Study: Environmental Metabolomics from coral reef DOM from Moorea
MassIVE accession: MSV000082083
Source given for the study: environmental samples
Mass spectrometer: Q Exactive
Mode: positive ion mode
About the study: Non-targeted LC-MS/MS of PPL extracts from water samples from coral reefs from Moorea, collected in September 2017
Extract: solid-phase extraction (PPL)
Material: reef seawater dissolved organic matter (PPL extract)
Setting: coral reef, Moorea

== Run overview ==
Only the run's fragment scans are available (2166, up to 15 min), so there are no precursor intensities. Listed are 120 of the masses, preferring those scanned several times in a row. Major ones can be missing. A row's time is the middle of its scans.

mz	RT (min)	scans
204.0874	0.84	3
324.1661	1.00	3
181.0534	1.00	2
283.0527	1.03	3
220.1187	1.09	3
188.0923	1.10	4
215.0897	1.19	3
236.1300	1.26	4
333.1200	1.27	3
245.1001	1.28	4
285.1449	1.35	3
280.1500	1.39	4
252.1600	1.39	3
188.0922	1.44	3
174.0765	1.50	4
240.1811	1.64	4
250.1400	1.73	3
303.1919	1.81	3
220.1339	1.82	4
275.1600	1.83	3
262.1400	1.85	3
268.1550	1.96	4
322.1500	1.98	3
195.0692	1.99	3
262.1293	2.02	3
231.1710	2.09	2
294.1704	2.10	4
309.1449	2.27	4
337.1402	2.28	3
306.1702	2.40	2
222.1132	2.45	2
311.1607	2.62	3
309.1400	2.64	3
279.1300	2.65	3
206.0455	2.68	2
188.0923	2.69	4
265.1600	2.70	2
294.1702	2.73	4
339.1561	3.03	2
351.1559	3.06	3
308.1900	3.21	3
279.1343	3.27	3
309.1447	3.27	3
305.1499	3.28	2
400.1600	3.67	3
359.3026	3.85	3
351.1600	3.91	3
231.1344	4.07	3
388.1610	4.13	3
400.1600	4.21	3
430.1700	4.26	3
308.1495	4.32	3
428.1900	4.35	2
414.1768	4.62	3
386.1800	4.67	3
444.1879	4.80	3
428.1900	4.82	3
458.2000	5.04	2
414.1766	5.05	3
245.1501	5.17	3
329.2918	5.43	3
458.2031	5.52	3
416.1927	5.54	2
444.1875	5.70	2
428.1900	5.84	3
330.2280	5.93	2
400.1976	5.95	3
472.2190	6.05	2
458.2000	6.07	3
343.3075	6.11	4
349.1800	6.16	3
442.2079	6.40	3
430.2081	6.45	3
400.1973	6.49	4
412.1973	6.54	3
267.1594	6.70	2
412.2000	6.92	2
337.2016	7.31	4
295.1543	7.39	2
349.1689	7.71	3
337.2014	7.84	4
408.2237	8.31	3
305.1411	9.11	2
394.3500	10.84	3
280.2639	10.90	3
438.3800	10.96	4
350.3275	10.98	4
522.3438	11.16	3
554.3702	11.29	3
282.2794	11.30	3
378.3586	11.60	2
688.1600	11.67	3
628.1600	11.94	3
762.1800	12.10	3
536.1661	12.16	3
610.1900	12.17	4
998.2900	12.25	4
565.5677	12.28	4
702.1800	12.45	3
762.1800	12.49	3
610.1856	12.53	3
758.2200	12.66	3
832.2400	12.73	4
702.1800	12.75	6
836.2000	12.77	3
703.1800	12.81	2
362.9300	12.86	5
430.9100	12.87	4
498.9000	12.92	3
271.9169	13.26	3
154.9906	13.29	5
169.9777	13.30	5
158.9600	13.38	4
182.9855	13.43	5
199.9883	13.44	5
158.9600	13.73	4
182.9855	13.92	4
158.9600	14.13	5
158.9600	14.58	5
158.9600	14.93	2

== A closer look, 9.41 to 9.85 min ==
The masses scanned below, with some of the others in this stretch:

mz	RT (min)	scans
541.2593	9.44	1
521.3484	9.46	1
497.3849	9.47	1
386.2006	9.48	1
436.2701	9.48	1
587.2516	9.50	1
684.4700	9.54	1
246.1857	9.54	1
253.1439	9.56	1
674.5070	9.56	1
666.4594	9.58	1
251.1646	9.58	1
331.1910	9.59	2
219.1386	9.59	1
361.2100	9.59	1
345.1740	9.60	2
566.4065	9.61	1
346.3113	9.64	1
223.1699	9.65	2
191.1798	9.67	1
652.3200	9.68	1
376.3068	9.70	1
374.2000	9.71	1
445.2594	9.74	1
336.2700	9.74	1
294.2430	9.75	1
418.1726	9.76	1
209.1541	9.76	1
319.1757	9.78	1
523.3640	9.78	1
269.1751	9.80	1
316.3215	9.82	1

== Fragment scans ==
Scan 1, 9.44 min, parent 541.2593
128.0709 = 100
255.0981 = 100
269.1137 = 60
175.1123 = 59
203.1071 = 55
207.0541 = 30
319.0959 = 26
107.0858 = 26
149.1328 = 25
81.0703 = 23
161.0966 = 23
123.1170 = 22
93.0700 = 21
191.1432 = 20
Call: By mass alone: 149.1328 C11H17+, 128.0709 C6H10NO2+, 123.1170 C9H15+, 107.0858 C8H11+, 93.0700 C7H9+, 81.0703 C6H9+. Tentative formulas, best first: C26H41N2O8S+, score 0.26. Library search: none.

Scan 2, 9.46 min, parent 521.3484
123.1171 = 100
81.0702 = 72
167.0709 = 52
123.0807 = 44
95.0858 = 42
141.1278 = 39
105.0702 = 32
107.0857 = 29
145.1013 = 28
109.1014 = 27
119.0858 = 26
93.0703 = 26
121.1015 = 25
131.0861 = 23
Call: The ion is C30H49O7+.
Annotated peaks: 81.0702: C6H9+; 93.0703: C7H9+; 95.0858: C7H11+; 105.0702: C8H9+; 107.0857: C8H11+; 109.1014: C8H13+; 119.0858: C9H11+; 121.1015: C9H13+; 123.0807: C8H11O+; 123.1171: C9H15+; 131.0861: C10H11+; 141.1278: C9H17O+; 145.1013: C11H13+; 167.0709: C9H11O3+

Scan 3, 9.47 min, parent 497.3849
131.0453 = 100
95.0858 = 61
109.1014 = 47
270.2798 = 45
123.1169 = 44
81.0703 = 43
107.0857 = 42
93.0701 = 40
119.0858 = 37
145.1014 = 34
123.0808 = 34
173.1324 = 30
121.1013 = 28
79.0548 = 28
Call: Best ion formula, uncertain: C29H53O6+. A better scan would help confirm this.
Annotated peaks: 79.0548: C6H7+; 81.0703: C6H9+; 93.0701: C7H9+; 95.0858: C7H11+; 107.0857: C8H11+; 109.1014: C8H13+; 119.0858: C9H11+; 121.1013: C9H13+; 123.0808: C8H11O+; 123.1169: C9H15+; 145.1014: C11H13+; 173.1324: C13H17+

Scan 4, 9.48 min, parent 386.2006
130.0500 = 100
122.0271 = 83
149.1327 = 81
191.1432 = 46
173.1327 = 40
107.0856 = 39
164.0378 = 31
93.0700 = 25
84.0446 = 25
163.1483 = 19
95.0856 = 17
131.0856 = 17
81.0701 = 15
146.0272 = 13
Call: C19H32NO5S+; most likely C19H31NO5S as [M+H]+. No structure assigned.
Annotated peaks: 81.0701: C6H9+; 84.0446: C4H6NO+; 93.0700: C7H9+; 95.0856: C7H11+; 107.0856: C8H11+; 122.0271: C3H8NO2S+; 130.0500: C5H8NO3+; 131.0856: C10H11+; 146.0272: C5H8NO2S+; 149.1327: C11H17+; 163.1483: C12H19+; 164.0378: C5H10NO3S+; 173.1327: C13H17+; 191.1432: C13H19O+

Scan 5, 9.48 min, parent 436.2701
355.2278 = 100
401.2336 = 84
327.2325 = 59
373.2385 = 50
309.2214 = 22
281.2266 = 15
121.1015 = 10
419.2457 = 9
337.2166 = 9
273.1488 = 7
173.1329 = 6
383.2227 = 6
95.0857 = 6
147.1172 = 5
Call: Tentatively CC(C)C1=CC23CCC4C(C)(C(=O)O)CCCC4(C)C2CC1C(C(=O)O)C3C(=O)O or a related isomer (C24H34O6, [M+NH4]+).
Annotated peaks: 95.0857: C7H11+; 121.1015: C9H13+; 147.1172: C11H15+; 173.1329: C13H17+; 273.1488: C17H21O3+; 281.2266: C21H29+; 309.2214: C22H29O+; 327.2325: C22H31O2+; 337.2166: C23H29O2+; 355.2278: C23H31O3+; 373.2385: C23H33O4+ (CH5NO2 lost); 383.2227: C24H31O4+ (2 H2O + NH3 lost); 401.2336: C24H33O5+ (H2O + NH3 lost)
Candidates for C24H34O6 [M+NH4]+, with the chance of each: CC(C)C1=CC23CCC4C(C)(C(=O)O)CCCC4(C)C2CC1C(C(=O)O)C3C(=O)O 0.36; CC(C)C1=CC23CCC4C(C)(C(=O)O)CCCC4(C)C2CC1C(OC=O)C3C(=O)O 0.06; CC(C)C12C=C3C(CC4C(C)(C(=O)O)CCCC4(C)C3CC1)C(C(=O)O)C2C(=O)O 0.04; other 0.54

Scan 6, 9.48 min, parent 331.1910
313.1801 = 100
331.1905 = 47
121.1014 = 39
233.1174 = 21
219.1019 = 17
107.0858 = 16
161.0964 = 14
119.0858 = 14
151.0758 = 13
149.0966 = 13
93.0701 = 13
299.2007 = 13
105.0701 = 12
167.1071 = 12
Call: The ion is C20H27O4+.
Annotated peaks: 93.0701: C7H9+; 105.0701: C8H9+; 107.0858: C8H11+; 119.0858: C9H11+; 121.1014: C9H13+; 149.0966: C10H13O+; 151.0758: C9H11O2+; 161.0964: C11H13O+; 167.1071: C10H15O2+; 219.1019: C13H15O3+; 233.1174: C14H17O3+ (C6H10O lost); 313.1801: C20H25O3+ (H2O lost); 331.1905: C20H27O4+ precursor

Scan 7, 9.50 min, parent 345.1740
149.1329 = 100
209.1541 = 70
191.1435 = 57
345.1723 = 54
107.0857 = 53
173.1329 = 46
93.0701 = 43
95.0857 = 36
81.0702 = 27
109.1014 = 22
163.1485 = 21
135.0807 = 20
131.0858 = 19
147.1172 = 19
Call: Tentative formulas, best first: C17H29O5S+, score 0.88. If C17H29O5S+: fragments: 209.1541 C13H21O2+, 191.1435 C13H19O+, 173.1329 C13H17+, 163.1485 C12H19+, 149.1329 C11H17+, 147.1172 C11H15+, 135.0807 C9H11O+, 131.0858 C10H11+, 109.1014 C8H13+, 107.0857 C8H11+, 95.0857 C7H11+, 93.0701 C7H9+, 81.0702 C6H9+. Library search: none.

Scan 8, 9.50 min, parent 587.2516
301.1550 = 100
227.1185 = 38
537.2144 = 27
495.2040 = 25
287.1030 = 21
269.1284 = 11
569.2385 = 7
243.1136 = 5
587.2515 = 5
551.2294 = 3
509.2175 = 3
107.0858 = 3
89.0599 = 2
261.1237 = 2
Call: C32H35N4O7+; most likely C32H34N4O7 as [M+H]+. No structure assigned. Likely class: Tetrapyrroles and derivatives.
Annotated peaks: 227.1185: C14H15N2O+; 243.1136: C14H15N2O2+; 269.1284: C16H17N2O2+; 287.1030: C15H15N2O4+; 301.1550: C17H21N2O3+; 495.2040: C29H27N4O4+ (C3H8O3 lost); 537.2144: C31H29N4O5+; 569.2385: C32H33N4O6+ (H2O lost); 587.2515: C32H35N4O7+ precursor

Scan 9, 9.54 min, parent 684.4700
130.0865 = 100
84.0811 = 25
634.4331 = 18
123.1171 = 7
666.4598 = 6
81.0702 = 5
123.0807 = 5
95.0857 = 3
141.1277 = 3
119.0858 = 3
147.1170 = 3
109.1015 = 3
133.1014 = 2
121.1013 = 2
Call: Best ion formula, uncertain: C37H66NO10+. This ion alone may not settle the call.
Annotated peaks: 81.0702: C6H9+; 84.0811: C5H10N+; 123.0807: C8H11O+; 123.1171: C9H15+; 130.0865: C6H12NO2+; 634.4331: C36H60NO8+; 666.4598: C37H64NO9+ (H2O lost)

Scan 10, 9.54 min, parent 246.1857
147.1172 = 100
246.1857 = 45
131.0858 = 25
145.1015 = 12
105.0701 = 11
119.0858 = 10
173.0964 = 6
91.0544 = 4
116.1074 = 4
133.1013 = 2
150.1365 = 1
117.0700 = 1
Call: The ion is C16H24NO+.
Annotated peaks: 105.0701: C8H9+; 119.0858: C9H11+; 131.0858: C10H11+; 145.1015: C11H13+; 147.1172: C11H15+ (C5H9NO lost); 173.0964: C12H13O+ (C4H11N lost); 246.1857: C16H24NO+ precursor

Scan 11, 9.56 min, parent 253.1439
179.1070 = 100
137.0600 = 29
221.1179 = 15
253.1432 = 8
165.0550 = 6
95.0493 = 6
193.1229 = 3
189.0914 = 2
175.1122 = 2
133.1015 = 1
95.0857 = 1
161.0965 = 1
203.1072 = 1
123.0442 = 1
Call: C14H21O4+; most likely C14H20O4 as [M+H]+. No structure assigned.
Annotated peaks: 95.0493: C6H7O+; 137.0600: C8H9O2+; 165.0550: C9H9O3+ (C5H12O lost); 179.1070: C11H15O2+ (C3H6O2 lost); 221.1179: C13H17O3+ (CH4O lost); 253.1432: C14H21O4+ precursor

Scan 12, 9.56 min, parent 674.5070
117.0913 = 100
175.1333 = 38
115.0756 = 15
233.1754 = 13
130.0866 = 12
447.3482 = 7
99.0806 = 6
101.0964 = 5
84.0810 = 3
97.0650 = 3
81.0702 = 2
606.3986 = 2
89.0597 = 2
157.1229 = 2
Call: Likely PPG (11), CC(O)COC(C)COC(C)COC(C)COC(C)COC(C)COC(C)COC(C)COC(C)COC(C)COC(C)CO (C33H68O12, [M+NH4]+). Likely class: Organooxygen compounds.
Annotated peaks: 99.0806: C6H11O+; 101.0964: C6H13O+; 115.0756: C6H11O2+; 117.0913: C6H13O2+; 175.1333: C9H19O3+; 233.1754: C12H25O4+
Candidates for C33H68O12 [M+NH4]+, with the chance of each: PPG (11), CC(O)COC(C)COC(C)COC(C)COC(C)COC(C)COC(C)COC(C)COC(C)COC(C)COC(C)CO 0.70; other 0.30

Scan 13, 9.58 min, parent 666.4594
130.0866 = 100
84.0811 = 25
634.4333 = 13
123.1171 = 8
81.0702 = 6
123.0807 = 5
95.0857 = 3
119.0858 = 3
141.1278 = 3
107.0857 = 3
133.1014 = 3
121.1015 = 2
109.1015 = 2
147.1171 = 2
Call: Best ion formula, uncertain: C37H64NO9+.
Annotated peaks: 81.0702: C6H9+; 84.0811: C5H10N+; 123.0807: C8H11O+; 123.1171: C9H15+; 130.0866: C6H12NO2+; 634.4333: C36H60NO8+ (CH4O lost)

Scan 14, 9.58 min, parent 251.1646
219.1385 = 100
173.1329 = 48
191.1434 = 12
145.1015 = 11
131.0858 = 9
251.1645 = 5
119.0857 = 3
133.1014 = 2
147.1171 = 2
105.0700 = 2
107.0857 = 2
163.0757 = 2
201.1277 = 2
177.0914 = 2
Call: C15H23O3+; most likely C15H22O3 as [M+H]+. No structure assigned.
Annotated peaks: 131.0858: C10H11+; 145.1015: C11H13+; 173.1329: C13H17+ (C2H6O3 lost); 191.1434: C13H19O+ (C2H4O2 lost); 219.1385: C14H19O2+ (CH4O lost); 251.1645: C15H23O3+ precursor
Candidates for C15H22O3 [M+H]+, with the chance of each: C=C1C2CCC(C)(C)C1CCC(=O)C2C(=O)OC 0.06; 3-(2-adamantyl)-2-(methoxymethyl)prop-2-enoic acid, COCC(=CC1C2CC3CC(C2)CC1C3)C(=O)O 0.04; other 0.90

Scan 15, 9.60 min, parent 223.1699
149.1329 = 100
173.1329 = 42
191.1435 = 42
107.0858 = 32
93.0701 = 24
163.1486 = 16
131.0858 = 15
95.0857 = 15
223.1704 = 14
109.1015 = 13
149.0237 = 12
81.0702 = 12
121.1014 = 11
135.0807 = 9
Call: The ion is C14H23O2+.
Annotated peaks: 81.0702: C6H9+; 93.0701: C7H9+; 95.0857: C7H11+; 107.0858: C8H11+; 109.1015: C8H13+; 121.1014: C9H13+; 135.0807: C9H11O+ (C5H12O lost); 149.1329: C11H17+ (C3H6O2 lost); 163.1486: C12H19+ (C2H4O2 lost); 173.1329: C13H17+; 191.1435: C13H19O+ (CH4O lost); 223.1704: C14H23O2+ precursor

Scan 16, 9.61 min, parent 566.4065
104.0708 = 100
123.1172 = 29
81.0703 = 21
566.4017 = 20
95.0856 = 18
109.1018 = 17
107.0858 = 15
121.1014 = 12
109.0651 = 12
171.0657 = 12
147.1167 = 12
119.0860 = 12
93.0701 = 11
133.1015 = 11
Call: Best ion formula, uncertain: C32H56NO7+.
Annotated peaks: 81.0703: C6H9+; 93.0701: C7H9+; 95.0856: C7H11+; 104.0708: C4H10NO2+; 107.0858: C8H11+; 109.0651: C7H9O+; 109.1018: C8H13+; 119.0860: C9H11+; 121.1014: C9H13+; 123.1172: C9H15+; 133.1015: C10H13+; 147.1167: C11H15+; 171.0657: C8H11O4+; 566.4017: C32H56NO7+ precursor

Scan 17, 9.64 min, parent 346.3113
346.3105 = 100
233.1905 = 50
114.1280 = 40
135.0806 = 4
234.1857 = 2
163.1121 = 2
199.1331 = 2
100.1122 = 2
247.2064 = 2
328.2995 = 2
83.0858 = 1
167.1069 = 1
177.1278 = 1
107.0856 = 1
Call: C23H40NO+; most likely C23H39NO as [M+H]+. No structure assigned.
Annotated peaks: 114.1280: C7H16N+; 135.0806: C9H11O+; 163.1121: C11H15O+; 233.1905: C16H25O+; 234.1857: C15H24NO+; 346.3105: C23H40NO+ precursor

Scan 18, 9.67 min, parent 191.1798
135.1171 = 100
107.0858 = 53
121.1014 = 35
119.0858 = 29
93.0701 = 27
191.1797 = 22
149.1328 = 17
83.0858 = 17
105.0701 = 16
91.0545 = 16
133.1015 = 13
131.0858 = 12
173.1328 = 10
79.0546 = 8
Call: The ion is C14H23+.
Annotated peaks: 79.0546: C6H7+; 83.0858: C6H11+; 91.0545: C7H7+; 93.0701: C7H9+ (C7H14 lost); 105.0701: C8H9+ (C6H14 lost); 107.0858: C8H11+ (C6H12 lost); 119.0858: C9H11+ (C5H12 lost); 121.1014: C9H13+ (C5H10 lost); 133.1015: C10H13+ (C4H10 lost); 135.1171: C10H15+ (C4H8 lost); 149.1328: C11H17+ (C3H6 lost); 191.1797: C14H23+ precursor

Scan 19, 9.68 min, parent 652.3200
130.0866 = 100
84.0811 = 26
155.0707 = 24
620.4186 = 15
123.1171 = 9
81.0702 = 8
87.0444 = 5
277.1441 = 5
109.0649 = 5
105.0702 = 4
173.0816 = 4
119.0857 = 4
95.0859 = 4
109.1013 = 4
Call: Best ion formula, uncertain: C29H50NO15+. A better scan would help confirm this.
Annotated peaks: 81.0702: C6H9+; 87.0444: C4H7O2+; 95.0859: C7H11+; 105.0702: C8H9+; 109.0649: C7H9O+; 119.0857: C9H11+; 123.1171: C9H15+; 155.0707: C8H11O3+; 173.0816: C8H13O4+; 277.1441: C16H21O4+

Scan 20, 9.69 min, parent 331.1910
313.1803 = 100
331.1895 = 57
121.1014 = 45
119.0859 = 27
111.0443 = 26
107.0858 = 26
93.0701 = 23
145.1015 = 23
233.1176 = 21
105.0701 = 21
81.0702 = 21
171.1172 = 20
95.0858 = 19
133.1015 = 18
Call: The ion is C20H27O4+.
Annotated peaks: 81.0702: C6H9+; 93.0701: C7H9+; 95.0858: C7H11+; 105.0701: C8H9+; 107.0858: C8H11+; 111.0443: C6H7O2+; 119.0859: C9H11+; 121.1014: C9H13+; 133.1015: C10H13+; 145.1015: C11H13+; 171.1172: C13H15+; 233.1176: C14H17O3+ (C6H10O lost); 313.1803: C20H25O3+ (H2O lost); 331.1895: C20H27O4+ precursor

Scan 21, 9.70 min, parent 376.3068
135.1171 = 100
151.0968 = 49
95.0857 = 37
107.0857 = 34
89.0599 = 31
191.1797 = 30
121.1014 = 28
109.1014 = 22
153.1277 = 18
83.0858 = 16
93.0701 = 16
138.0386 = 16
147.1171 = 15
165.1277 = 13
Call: C20H42NO5+; most likely C20H38O5 as [M+NH4]+. No structure assigned.
Annotated peaks: 83.0858: C6H11+; 93.0701: C7H9+; 95.0857: C7H11+; 107.0857: C8H11+; 109.1014: C8H13+; 121.1014: C9H13+; 135.1171: C10H15+; 147.1171: C11H15+; 151.0968: C6H15O4+; 153.1277: C10H17O+; 165.1277: C11H17O+; 191.1797: C14H23+

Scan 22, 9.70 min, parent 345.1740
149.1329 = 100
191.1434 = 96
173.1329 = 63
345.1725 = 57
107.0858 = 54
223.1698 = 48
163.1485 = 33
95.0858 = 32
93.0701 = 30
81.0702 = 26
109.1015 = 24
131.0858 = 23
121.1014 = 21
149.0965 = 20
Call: Tentative formulas, best first: C17H29O5S+, score 0.86. If C17H29O5S+: peaks explained: 223.1698 C14H23O2+, 191.1434 C13H19O+, 173.1329 C13H17+, 163.1485 C12H19+, 149.1329 C11H17+, 149.0965 C10H13O+, 131.0858 C10H11+, 121.1014 C9H13+, 109.1015 C8H13+, 107.0858 C8H11+, 95.0858 C7H11+, 93.0701 C7H9+, 81.0702 C6H9+. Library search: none.

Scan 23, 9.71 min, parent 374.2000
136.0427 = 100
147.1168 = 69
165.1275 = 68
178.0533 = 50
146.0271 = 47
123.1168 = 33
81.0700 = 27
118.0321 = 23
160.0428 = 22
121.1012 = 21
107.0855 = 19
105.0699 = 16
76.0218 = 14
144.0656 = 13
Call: C18H32NO5S+; most likely C18H31NO5S as [M+H]+. No structure assigned.
Annotated peaks: 76.0218: C2H6NS+; 81.0700: C6H9+; 105.0699: C8H9+; 107.0855: C8H11+; 118.0321: C4H8NOS+; 121.1012: C9H13+; 123.1168: C9H15+; 136.0427: C4H10NO2S+; 144.0656: C6H10NO3+; 146.0271: C5H8NO2S+; 147.1168: C11H15+; 160.0428: C6H10NO2S+; 165.1275: C11H17O+; 178.0533: C6H12NO3S+

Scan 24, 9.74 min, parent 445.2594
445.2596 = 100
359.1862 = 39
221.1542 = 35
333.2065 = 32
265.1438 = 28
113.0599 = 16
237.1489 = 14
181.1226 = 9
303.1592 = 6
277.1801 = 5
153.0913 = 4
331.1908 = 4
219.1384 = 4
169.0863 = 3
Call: The ion is C26H37O6+.
Annotated peaks: 113.0599: C6H9O2+; 153.0913: C9H13O2+; 169.0863: C9H13O3+; 181.1226: C11H17O2+; 219.1384: C14H19O2+; 221.1542: C14H21O2+; 237.1489: C14H21O3+; 265.1438: C15H21O4+; 277.1801: C17H25O3+; 303.1592: C18H23O4+; 331.1908: C20H27O4+; 333.2065: C20H29O4+; 359.1862: C21H27O5+ (C5H10O lost); 445.2596: C26H37O6+ precursor

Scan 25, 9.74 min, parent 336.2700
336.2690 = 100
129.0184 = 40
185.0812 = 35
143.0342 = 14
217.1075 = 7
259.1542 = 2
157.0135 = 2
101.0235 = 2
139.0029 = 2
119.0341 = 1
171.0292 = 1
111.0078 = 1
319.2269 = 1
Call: By mass alone: 129.0184 C5H5O4+. No formula scored well. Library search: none.

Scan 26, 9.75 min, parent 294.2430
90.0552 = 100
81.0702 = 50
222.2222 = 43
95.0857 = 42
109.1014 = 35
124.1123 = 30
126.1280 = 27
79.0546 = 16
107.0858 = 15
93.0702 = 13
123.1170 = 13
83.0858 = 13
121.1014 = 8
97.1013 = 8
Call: The ion is C18H32NO2+.
Annotated peaks: 79.0546: C6H7+; 81.0702: C6H9+; 83.0858: C6H11+; 90.0552: C3H8NO2+; 93.0702: C7H9+; 95.0857: C7H11+; 97.1013: C7H13+; 107.0858: C8H11+; 109.1014: C8H13+; 121.1014: C9H13+; 123.1170: C9H15+; 124.1123: C8H14N+; 126.1280: C8H16N+; 222.2222: C15H28N+ (C3H4O2 lost)

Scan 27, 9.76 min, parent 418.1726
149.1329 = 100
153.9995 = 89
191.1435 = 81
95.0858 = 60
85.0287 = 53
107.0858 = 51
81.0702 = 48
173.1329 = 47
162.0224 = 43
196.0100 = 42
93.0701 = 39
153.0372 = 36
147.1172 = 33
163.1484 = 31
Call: Best ion formula, uncertain: C19H32NO5S2+.
Annotated peaks: 81.0702: C6H9+; 85.0287: C4H5O2+; 93.0701: C7H9+; 95.0858: C7H11+; 107.0858: C8H11+; 147.1172: C11H15+; 149.1329: C11H17+; 153.0372: C8H9OS+; 153.9995: C3H8NO2S2+; 162.0224: C5H8NO3S+; 163.1484: C12H19+; 173.1329: C13H17+; 191.1435: C13H19O+; 196.0100: C5H10NO3S2+

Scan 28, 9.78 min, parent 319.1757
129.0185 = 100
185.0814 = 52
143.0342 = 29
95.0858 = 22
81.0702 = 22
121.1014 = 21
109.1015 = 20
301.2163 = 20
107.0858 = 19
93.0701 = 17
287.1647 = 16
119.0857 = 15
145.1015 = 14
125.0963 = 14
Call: C15H27O7+; most likely C15H26O7 as [M+H]+. No structure assigned.
Annotated peaks: 81.0702: C6H9+; 93.0701: C7H9+; 95.0858: C7H11+; 107.0858: C8H11+; 109.1015: C8H13+; 119.0857: C9H11+; 121.1014: C9H13+; 125.0963: C8H13O+; 129.0185: C5H5O4+; 143.0342: C6H7O4+; 145.1015: C11H13+; 185.0814: C9H13O4+

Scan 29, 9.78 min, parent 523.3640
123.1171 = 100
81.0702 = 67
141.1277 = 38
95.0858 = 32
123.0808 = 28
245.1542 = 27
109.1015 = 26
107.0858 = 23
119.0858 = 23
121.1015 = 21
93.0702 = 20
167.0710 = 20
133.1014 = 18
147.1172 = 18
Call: C30H51O7+; most likely C30H50O7 as [M+H]+. No structure assigned.
Annotated peaks: 81.0702: C6H9+; 93.0702: C7H9+; 95.0858: C7H11+; 107.0858: C8H11+; 109.1015: C8H13+; 119.0858: C9H11+; 121.1015: C9H13+; 123.0808: C8H11O+; 123.1171: C9H15+; 133.1014: C10H13+; 141.1277: C9H17O+; 147.1172: C11H15+; 167.0710: C9H11O3+; 245.1542: C16H21O2+

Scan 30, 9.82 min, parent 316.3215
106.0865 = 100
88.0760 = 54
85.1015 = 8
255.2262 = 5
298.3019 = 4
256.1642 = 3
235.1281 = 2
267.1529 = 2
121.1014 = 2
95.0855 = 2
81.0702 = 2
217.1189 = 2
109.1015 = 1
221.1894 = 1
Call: The ion is C19H42NO2+.
Annotated peaks: 85.1015: C6H13+

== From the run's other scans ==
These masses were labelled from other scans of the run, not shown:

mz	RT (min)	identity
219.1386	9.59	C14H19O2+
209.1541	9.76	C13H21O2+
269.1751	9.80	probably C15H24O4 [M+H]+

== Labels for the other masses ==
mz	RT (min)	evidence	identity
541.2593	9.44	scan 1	unlabelled
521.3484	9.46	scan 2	C30H49O7+
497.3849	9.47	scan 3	tentatively C29H53O6+
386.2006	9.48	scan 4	probably C19H31NO5S [M+H]+
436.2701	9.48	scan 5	tentatively CC(C)C1=CC23CCC4C(C)(C(=O)O)CCCC4(C)C2CC1C(C(=O)O)C3C(=O)O or an isomer, C24H34O6 [M+NH4]+
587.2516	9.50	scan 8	probably C32H34N4O7 [M+H]+
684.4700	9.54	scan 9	tentatively C37H66NO10+
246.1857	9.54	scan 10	C16H24NO+
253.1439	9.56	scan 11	probably C14H20O4 [M+H]+
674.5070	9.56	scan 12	likely PPG (11), C33H68O12 [M+NH4]+, usually a lab contaminant
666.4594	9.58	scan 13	tentatively C37H64NO9+
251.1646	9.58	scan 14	probably C15H22O3 [M+H]+
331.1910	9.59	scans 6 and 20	C20H27O4+
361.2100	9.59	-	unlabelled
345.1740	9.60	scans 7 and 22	unlabelled
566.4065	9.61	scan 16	tentatively C32H56NO7+
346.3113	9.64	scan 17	probably C23H39NO [M+H]+
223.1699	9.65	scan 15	C14H23O2+
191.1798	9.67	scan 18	C14H23+
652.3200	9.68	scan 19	tentatively C29H50NO15+
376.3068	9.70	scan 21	probably C20H38O5 [M+NH4]+
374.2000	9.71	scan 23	probably C18H31NO5S [M+H]+
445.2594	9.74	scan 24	C26H37O6+
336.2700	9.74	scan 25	unlabelled
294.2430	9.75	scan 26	C18H32NO2+
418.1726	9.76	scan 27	tentatively C19H32NO5S2+
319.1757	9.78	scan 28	probably C15H26O7 [M+H]+
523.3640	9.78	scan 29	probably C30H50O7 [M+H]+
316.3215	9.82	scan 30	C19H42NO2+